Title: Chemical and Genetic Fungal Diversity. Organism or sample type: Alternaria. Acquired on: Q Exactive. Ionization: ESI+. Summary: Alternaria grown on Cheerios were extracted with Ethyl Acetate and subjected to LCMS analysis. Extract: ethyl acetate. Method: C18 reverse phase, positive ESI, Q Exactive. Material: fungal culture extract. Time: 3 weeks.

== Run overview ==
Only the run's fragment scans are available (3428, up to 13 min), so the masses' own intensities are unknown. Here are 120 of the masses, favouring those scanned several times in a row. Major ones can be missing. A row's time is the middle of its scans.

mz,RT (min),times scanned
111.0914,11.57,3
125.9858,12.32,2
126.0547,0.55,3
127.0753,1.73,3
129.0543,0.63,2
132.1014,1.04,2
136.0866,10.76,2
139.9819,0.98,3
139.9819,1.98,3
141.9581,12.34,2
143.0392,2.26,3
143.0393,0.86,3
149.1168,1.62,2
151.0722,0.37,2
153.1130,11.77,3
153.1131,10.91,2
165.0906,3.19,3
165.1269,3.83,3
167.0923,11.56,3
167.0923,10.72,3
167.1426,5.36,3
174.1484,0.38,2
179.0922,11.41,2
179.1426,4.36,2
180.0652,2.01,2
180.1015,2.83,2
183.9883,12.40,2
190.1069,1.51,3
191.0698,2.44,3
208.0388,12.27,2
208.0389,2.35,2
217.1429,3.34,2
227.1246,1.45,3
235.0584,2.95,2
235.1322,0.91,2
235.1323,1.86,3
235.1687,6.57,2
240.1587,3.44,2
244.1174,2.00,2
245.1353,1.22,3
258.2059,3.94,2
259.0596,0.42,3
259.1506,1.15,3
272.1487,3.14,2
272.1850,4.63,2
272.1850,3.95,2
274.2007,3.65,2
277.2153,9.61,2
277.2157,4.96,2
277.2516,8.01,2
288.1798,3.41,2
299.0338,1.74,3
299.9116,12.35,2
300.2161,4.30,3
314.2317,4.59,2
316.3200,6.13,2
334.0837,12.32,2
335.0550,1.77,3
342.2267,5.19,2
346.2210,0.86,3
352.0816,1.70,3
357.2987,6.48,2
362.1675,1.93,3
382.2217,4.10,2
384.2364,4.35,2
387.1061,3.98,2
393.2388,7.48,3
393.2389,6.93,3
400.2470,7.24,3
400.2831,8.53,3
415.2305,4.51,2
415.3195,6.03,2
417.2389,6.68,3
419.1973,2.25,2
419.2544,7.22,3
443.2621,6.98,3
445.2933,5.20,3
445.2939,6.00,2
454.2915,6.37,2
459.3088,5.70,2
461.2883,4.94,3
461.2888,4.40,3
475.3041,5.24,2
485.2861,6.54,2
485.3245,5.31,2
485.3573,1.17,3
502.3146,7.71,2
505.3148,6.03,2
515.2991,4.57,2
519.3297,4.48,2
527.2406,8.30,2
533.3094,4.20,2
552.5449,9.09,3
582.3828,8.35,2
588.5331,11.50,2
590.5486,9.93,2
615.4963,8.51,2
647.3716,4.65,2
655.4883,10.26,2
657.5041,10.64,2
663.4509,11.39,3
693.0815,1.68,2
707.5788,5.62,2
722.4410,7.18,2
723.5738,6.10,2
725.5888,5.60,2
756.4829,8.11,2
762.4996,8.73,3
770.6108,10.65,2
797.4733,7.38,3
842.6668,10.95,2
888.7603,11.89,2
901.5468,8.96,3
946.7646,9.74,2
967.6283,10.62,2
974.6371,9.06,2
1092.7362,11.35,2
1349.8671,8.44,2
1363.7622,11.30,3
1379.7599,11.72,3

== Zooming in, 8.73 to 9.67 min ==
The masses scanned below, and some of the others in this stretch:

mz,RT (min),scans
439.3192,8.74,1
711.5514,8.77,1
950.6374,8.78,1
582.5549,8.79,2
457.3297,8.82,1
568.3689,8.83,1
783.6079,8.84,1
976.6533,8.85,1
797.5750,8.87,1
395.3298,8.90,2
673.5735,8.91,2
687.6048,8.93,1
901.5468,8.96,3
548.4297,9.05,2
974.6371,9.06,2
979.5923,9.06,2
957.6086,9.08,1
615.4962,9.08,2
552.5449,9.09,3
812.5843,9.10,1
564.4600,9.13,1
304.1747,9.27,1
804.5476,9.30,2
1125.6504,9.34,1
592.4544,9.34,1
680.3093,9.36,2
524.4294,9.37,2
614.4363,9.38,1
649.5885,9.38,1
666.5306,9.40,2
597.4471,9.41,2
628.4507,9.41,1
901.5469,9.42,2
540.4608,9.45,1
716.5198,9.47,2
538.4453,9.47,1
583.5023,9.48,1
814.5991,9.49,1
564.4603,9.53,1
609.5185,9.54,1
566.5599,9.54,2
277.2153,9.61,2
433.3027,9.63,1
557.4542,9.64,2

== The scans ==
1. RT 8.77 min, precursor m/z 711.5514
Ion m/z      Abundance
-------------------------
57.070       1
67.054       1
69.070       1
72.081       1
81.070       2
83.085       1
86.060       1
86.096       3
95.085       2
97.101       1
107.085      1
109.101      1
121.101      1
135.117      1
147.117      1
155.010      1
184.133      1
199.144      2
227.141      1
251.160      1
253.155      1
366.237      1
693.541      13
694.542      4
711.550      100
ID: Ion formula probably C40H75N2O8+. A better scan would help confirm this. Estimated probability 0.67.
Assigned peaks:
711.550: C40H75N2O8+ precursor
693.541: C40H73N2O7+ loss of H2O
253.155: C13H21N2O3+
199.144: C10H19N2O2+
184.133: C10H18NO2+
147.117: C11H15+
135.117: C10H15+
109.101: C8H13+
107.085: C8H11+
97.101: C7H13+
95.085: C7H11+
86.096: C5H12N+
86.060: C4H8NO+
83.085: C6H11+
81.070: C6H9+
72.081: C4H10N+
69.070: C5H9+
67.054: C5H7+
57.070: C4H9+

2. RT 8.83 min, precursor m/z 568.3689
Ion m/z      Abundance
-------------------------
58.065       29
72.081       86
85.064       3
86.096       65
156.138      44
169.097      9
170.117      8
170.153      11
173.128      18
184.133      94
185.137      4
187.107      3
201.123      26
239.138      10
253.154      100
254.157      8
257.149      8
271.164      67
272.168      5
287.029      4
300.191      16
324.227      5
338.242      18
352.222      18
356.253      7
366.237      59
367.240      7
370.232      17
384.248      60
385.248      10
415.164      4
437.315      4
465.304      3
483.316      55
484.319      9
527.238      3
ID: Precursor ion composition C28H50N5O7+; no structure assigned.
Assigned peaks:
483.316: C24H43N4O6+ loss of C4H7NO
384.248: C19H34N3O5+ loss of C9H16N2O2
370.232: C18H32N3O5+ loss of C10H18N2O2
366.237: C19H32N3O4+
356.253: C18H34N3O4+
352.222: C18H30N3O4+
338.242: C18H32N3O3+
324.227: C17H30N3O3+
300.191: C14H26N3O4+
271.164: C13H23N2O4+
257.149: C12H21N2O4+
253.154: C13H21N2O3+
239.138: C12H19N2O3+
201.123: C9H17N2O3+
184.133: C10H18NO2+
173.128: C8H17N2O2+
170.153: C10H20NO+
170.117: C9H16NO2+
169.097: C8H13N2O2+
156.138: C9H18NO+
86.096: C5H12N+
72.081: C4H10N+
58.065: C3H8N+

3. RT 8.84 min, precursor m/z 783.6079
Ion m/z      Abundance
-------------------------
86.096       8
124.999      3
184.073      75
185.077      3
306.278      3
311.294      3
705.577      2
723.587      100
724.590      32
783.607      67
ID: Neutral losses: C2H4O2 to 723.587. By mass alone: 86.096 C5H12N+. Formula: undetermined. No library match.

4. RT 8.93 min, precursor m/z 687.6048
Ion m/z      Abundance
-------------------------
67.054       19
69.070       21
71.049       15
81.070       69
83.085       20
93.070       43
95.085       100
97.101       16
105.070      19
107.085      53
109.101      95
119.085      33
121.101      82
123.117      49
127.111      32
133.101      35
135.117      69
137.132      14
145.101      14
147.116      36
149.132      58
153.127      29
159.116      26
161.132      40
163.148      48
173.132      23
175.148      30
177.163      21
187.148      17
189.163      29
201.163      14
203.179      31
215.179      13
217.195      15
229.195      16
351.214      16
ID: Level 4: C48H78O2 | [M+H]+.
Assigned peaks:
229.195: C17H25+
217.195: C16H25+
215.179: C16H23+
203.179: C15H23+
201.163: C15H21+
189.163: C14H21+
187.148: C14H19+
177.163: C13H21+
175.148: C13H19+
173.132: C13H17+
163.148: C12H19+
161.132: C12H17+
159.116: C12H15+
153.127: C10H17O+
149.132: C11H17+
147.116: C11H15+
145.101: C11H13+
137.132: C10H17+
135.117: C10H15+
133.101: C10H13+
127.111: C8H15O+
119.085: C9H11+
109.101: C8H13+
107.085: C8H11+
105.070: C8H9+
97.101: C7H13+
95.085: C7H11+
93.070: C7H9+
83.085: C6H11+
81.070: C6H9+
71.049: C4H7O+
69.070: C5H9+
67.054: C5H7+

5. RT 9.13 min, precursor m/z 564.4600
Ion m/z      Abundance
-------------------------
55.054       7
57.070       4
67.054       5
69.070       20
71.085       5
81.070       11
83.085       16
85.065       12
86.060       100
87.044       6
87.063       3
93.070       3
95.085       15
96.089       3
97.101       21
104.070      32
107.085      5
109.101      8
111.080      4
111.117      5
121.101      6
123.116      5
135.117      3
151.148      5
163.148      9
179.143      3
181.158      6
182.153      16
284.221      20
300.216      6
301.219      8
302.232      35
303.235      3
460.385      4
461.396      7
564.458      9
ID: Ion formula probably C34H62NO5+. Estimated probability 0.59.
Assigned peaks:
564.458: C34H62NO5+ precursor
302.232: C16H32NO4+
300.216: C16H30NO4+
284.221: C16H30NO3+
182.153: C11H20NO+
181.158: C12H21O+
163.148: C12H19+
151.148: C11H19+
111.117: C8H15+
111.080: C7H11O+
109.101: C8H13+
107.085: C8H11+
104.070: C4H10NO2+
97.101: C7H13+
95.085: C7H11+
87.044: C4H7O2+
86.060: C4H8NO+
85.065: C5H9O+
83.085: C6H11+
81.070: C6H9+
71.085: C5H11+
69.070: C5H9+
67.054: C5H7+
57.070: C4H9+
55.054: C4H7+

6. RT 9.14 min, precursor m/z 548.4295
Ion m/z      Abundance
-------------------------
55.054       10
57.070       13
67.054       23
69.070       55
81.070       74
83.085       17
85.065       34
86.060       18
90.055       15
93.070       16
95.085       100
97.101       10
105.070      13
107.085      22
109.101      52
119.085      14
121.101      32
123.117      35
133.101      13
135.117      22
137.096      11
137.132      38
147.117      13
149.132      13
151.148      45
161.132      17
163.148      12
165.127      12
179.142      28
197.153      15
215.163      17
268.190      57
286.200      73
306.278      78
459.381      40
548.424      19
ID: Ion formula C33H58NO5+; adduct and structure open. Estimated probability 0.97.
Assigned peaks:
548.424: C33H58NO5+ precursor
459.381: C30H51O3+ loss of C3H7NO2
306.278: C20H36NO+
286.200: C15H28NO4+
268.190: C15H26NO3+
215.163: C12H23O3+
197.153: C12H21O2+
179.142: C12H19O+
165.127: C11H17O+
163.148: C12H19+
161.132: C12H17+
151.148: C11H19+
149.132: C11H17+
147.117: C11H15+
137.132: C10H17+
137.096: C9H13O+
135.117: C10H15+
133.101: C10H13+
119.085: C9H11+
109.101: C8H13+
107.085: C8H11+
105.070: C8H9+
97.101: C7H13+
95.085: C7H11+
93.070: C7H9+
90.055: C3H8NO2+
86.060: C4H8NO+
85.065: C5H9O+
83.085: C6H11+
81.070: C6H9+
69.070: C5H9+
67.054: C5H7+
57.070: C4H9+
55.054: C4H7+

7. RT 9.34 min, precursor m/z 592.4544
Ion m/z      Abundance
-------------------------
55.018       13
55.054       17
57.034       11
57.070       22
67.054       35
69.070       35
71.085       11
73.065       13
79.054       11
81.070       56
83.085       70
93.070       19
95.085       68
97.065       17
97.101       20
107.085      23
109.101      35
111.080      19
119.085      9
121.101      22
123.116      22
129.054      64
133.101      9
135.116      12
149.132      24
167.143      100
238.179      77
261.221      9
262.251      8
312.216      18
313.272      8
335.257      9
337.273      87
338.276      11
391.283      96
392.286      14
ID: Formula candidates: C35H62NO6+ 0.86. Top candidate: [M+NH4]+ of C35H58O6. If C35H62NO6+: assigned ions: 391.283 C24H39O4+, 337.273 C21H37O3+, 335.257 C21H35O3+, 313.272 C19H37O3+, 312.216 C17H30NO4+, 261.221 C18H29O+, 238.179 C14H24NO2+, 167.143 C11H19O+, 149.132 C11H17+, 135.116 C10H15+, 133.101 C10H13+, 129.054 C6H9O3+, 119.085 C9H11+, 111.080 C7H11O+, 109.101 C8H13+, 107.085 C8H11+, 97.101 C7H13+, 97.065 C6H9O+, 95.085 C7H11+, 93.070 C7H9+, 83.085 C6H11+, 81.070 C6H9+, 79.054 C6H7+, 73.065 C4H9O+, 71.085 C5H11+, 69.070 C5H9+, 67.054 C5H7+, 57.070 C4H9+, 57.034 C3H5O+, 55.054 C4H7+, 55.018 C3H3O+. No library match.

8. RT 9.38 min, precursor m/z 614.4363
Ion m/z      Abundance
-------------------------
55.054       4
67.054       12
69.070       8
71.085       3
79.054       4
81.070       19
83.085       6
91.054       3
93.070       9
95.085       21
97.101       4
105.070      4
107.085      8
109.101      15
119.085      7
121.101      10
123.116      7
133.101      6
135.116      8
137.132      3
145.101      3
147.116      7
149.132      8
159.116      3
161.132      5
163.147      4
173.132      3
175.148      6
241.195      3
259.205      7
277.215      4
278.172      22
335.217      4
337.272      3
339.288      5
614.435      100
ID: By mass alone: 173.132 C13H17+, 163.147 C12H19+, 161.132 C12H17+, 159.116 C12H15+, 149.132 C11H17+, 147.116 C11H15+, 145.101 C11H13+, 137.132 C10H17+, 135.116 C10H15+, 133.101 C10H13+, 119.085 C9H11+, 109.101 C8H13+, 107.085 C8H11+, 105.070 C8H9+, 97.101 C7H13+, 95.085 C7H11+, 93.070 C7H9+, 91.054 C7H7+, 83.085 C6H11+, 81.070 C6H9+, 79.054 C6H7+, 71.085 C5H11+, 69.070 C5H9+, 67.054 C5H7+, 55.054 C4H7+. Possible markers: 91.054 (benzyl or tropylium). Formula candidates: C32H60N3O8+ 0.47. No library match.

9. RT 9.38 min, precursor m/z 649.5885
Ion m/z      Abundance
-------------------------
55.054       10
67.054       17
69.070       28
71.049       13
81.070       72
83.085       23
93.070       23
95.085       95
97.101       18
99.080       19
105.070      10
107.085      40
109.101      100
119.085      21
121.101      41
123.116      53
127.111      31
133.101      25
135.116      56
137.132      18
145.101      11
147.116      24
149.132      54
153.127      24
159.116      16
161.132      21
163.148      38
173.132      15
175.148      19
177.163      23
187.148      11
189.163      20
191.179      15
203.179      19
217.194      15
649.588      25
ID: Ion formula probably C45H77O2+. Estimated probability 0.89.
Assigned peaks:
649.588: C45H77O2+ precursor
217.194: C16H25+
203.179: C15H23+
191.179: C14H23+
189.163: C14H21+
187.148: C14H19+
177.163: C13H21+
175.148: C13H19+
173.132: C13H17+
163.148: C12H19+
161.132: C12H17+
159.116: C12H15+
153.127: C10H17O+
149.132: C11H17+
147.116: C11H15+
145.101: C11H13+
137.132: C10H17+
135.116: C10H15+
133.101: C10H13+
127.111: C8H15O+
119.085: C9H11+
109.101: C8H13+
107.085: C8H11+
105.070: C8H9+
99.080: C6H11O+
97.101: C7H13+
95.085: C7H11+
93.070: C7H9+
83.085: C6H11+
81.070: C6H9+
71.049: C4H7O+
69.070: C5H9+
67.054: C5H7+
55.054: C4H7+

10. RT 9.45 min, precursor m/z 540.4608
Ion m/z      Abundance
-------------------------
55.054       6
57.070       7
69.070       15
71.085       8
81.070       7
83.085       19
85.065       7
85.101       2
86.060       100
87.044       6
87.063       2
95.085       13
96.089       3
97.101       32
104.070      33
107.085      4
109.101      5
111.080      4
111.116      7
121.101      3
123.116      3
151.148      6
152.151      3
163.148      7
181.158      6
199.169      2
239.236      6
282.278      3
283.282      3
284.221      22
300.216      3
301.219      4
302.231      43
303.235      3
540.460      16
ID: Ion formula probably C32H62NO5+. Estimated probability 0.86.
Assigned peaks:
540.460: C32H62NO5+ precursor
302.231: C16H32NO4+
284.221: C16H30NO3+
239.236: C16H31O+
181.158: C12H21O+
163.148: C12H19+
151.148: C11H19+
111.116: C8H15+
109.101: C8H13+
104.070: C4H10NO2+
97.101: C7H13+
95.085: C7H11+
87.044: C4H7O2+
86.060: C4H8NO+
85.065: C5H9O+
83.085: C6H11+
81.070: C6H9+
71.085: C5H11+
69.070: C5H9+
57.070: C4H9+
55.054: C4H7+

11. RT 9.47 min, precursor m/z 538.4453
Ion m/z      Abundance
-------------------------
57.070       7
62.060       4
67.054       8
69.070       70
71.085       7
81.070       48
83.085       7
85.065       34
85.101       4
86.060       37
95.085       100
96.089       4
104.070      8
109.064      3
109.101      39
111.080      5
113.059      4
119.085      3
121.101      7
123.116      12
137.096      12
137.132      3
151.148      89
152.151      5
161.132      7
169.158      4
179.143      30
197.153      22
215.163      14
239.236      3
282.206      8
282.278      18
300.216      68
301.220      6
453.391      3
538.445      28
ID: Ion formula probably C32H60NO5+. A better scan would help confirm this. Estimated probability 0.81.
Assigned peaks:
538.445: C32H60NO5+ precursor
300.216: C16H30NO4+
282.278: C18H36NO+
282.206: C16H28NO3+
215.163: C12H23O3+
197.153: C12H21O2+
179.143: C12H19O+
161.132: C12H17+
151.148: C11H19+
137.096: C9H13O+
113.059: C6H9O2+
111.080: C7H11O+
109.101: C8H13+
95.085: C7H11+
85.065: C5H9O+
83.085: C6H11+
81.070: C6H9+
71.085: C5H11+
69.070: C5H9+
67.054: C5H7+
57.070: C4H9+

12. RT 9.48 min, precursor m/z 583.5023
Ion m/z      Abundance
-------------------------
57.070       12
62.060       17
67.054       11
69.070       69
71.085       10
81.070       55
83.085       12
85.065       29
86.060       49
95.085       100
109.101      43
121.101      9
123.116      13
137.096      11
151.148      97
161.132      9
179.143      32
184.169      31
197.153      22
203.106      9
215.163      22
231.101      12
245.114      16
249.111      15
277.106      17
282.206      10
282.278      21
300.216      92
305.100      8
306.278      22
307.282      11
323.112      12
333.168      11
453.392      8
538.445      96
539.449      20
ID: Ion formula probably C34H67N2O5+. Estimated probability 0.59.
Assigned peaks:
538.445: C32H60NO5+ loss of C2H7N
453.392: C28H53O4+ loss of C6H14N2O
306.278: C20H36NO+
300.216: C16H30NO4+
282.278: C18H36NO+
282.206: C16H28NO3+
249.111: C14H17O4+
231.101: C14H15O3+
215.163: C12H23O3+
203.106: C13H15O2+
197.153: C12H21O2+
184.169: C11H22NO+
179.143: C12H19O+
161.132: C12H17+
151.148: C11H19+
137.096: C9H13O+
109.101: C8H13+
95.085: C7H11+
86.060: C4H8NO+
85.065: C5H9O+
83.085: C6H11+
81.070: C6H9+
71.085: C5H11+
69.070: C5H9+
67.054: C5H7+
62.060: C2H8NO+
57.070: C4H9+

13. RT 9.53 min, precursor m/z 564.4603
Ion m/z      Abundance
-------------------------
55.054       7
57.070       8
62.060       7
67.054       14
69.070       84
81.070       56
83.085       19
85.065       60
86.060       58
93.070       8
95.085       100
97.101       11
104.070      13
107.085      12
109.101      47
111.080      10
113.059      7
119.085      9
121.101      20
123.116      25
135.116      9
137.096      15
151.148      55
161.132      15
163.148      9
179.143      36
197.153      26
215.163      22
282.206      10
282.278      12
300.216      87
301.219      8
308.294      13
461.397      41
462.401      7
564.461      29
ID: Ion formula C34H62NO5+; adduct and structure open. Estimated probability 0.99.
Assigned peaks:
564.461: C34H62NO5+ precursor
461.397: C30H53O3+ loss of C4H9NO2
308.294: C20H38NO+
300.216: C16H30NO4+
282.278: C18H36NO+
282.206: C16H28NO3+
215.163: C12H23O3+
197.153: C12H21O2+
179.143: C12H19O+
163.148: C12H19+
161.132: C12H17+
151.148: C11H19+
137.096: C9H13O+
135.116: C10H15+
119.085: C9H11+
113.059: C6H9O2+
111.080: C7H11O+
109.101: C8H13+
107.085: C8H11+
104.070: C4H10NO2+
97.101: C7H13+
95.085: C7H11+
93.070: C7H9+
86.060: C4H8NO+
85.065: C5H9O+
83.085: C6H11+
81.070: C6H9+
69.070: C5H9+
67.054: C5H7+
62.060: C2H8NO+
57.070: C4H9+
55.054: C4H7+

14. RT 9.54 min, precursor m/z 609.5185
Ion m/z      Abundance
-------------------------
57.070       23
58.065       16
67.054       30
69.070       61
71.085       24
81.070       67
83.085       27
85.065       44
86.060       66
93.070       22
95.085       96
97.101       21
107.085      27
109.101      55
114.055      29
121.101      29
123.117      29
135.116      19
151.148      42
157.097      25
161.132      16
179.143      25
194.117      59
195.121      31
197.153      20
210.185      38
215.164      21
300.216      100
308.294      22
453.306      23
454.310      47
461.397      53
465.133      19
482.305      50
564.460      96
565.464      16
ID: Neutral losses: C2H7N to 564.460. Formula candidates: C36H69N2O5+ 0.53. If C36H69N2O5+: fragments: 564.460 C34H62NO5+, 461.397 C30H53O3+, 308.294 C20H38NO+, 300.216 C16H30NO4+, 215.164 C12H23O3+, 210.185 C13H24NO+, 197.153 C12H21O2+, 194.117 C11H16NO2+, 179.143 C12H19O+, 161.132 C12H17+, 157.097 C7H13N2O2+, 151.148 C11H19+, 135.116 C10H15+, 114.055 C5H8NO2+, 109.101 C8H13+, 107.085 C8H11+, 97.101 C7H13+, 95.085 C7H11+, 93.070 C7H9+, 86.060 C4H8NO+, 85.065 C5H9O+, 83.085 C6H11+, 81.070 C6H9+, 71.085 C5H11+, 69.070 C5H9+, 67.054 C5H7+, 58.065 C3H8N+, 57.070 C4H9+. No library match.

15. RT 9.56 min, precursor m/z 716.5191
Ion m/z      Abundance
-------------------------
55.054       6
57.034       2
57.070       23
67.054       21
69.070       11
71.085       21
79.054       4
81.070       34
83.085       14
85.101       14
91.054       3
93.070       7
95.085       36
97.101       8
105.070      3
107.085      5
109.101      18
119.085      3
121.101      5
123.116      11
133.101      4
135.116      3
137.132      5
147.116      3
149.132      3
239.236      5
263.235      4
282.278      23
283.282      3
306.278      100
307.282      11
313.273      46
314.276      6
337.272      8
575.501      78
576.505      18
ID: Fragments are those of a phosphatidylethanolamine. Mass fits PE 34:2, C39H74NO8P, as [M+H]+.
Assigned peaks:
575.501: C37H67O4+ loss of C2H8NO4P
337.272: C21H37O3+
313.273: C19H37O3+
306.278: C20H36NO+
282.278: C18H36NO+
239.236: C16H31O+
137.132: C10H17+
109.101: C8H13+
107.085: C8H11+
97.101: C7H13+
95.085: C7H11+
93.070: C7H9+
85.101: C6H13+
83.085: C6H11+
81.070: C6H9+
71.085: C5H11+
69.070: C5H9+
67.054: C5H7+
57.070: C4H9+
55.054: C4H7+

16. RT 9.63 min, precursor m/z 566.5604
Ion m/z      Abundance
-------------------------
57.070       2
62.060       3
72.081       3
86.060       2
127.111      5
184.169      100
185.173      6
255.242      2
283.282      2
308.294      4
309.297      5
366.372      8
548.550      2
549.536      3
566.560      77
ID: Ion C35H72N3O2+, likely [M+H]+ of C35H71N3O2; structure open. Estimated probability 0.87. Likely class: Fatty Acyls.
Ranked candidates for C35H71N3O2 [M+H]+:
0.14 CCCCCCCCCCCCCCCCCCCC(=O)NCCCCNCCCNC(=O)CCCCCCC (in silico)
0.86 other
Assigned peaks:
566.560: C35H72N3O2+ precursor
366.372: C24H48NO+
184.169: C11H22NO+
127.111: C8H15O+

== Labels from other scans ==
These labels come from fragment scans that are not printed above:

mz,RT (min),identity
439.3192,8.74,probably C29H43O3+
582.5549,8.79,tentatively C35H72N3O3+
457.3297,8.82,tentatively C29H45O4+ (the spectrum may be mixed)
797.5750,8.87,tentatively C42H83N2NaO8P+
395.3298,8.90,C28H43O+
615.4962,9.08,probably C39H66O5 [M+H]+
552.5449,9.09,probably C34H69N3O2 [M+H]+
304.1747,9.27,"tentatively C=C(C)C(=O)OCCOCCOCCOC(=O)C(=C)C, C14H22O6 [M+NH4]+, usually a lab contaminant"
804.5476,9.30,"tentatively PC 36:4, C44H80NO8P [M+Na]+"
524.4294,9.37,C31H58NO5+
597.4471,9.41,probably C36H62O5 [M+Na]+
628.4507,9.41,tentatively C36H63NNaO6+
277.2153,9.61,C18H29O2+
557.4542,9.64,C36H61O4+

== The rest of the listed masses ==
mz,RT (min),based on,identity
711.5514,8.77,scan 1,tentatively C40H75N2O8+
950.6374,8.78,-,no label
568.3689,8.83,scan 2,C28H50N5O7+
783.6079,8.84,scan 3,no label
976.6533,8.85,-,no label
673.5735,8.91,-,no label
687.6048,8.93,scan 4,probably C48H78O2 [M+H]+
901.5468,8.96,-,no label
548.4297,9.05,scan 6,C33H58NO5+
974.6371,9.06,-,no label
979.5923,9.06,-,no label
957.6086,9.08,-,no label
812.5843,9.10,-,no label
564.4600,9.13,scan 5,tentatively C34H62NO5+
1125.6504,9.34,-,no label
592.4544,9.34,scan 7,no label
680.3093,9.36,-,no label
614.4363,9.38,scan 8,no label
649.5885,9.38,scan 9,tentatively C45H77O2+
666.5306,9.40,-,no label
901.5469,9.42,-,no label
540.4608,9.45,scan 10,tentatively C32H62NO5+
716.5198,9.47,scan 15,"PE 34:2, C39H74NO8P [M+H]+"
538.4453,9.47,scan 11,tentatively C32H60NO5+
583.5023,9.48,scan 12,tentatively C34H67N2O5+
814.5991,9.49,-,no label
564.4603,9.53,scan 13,C34H62NO5+
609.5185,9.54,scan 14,no label
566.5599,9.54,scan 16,probably C35H71N3O2 [M+H]+
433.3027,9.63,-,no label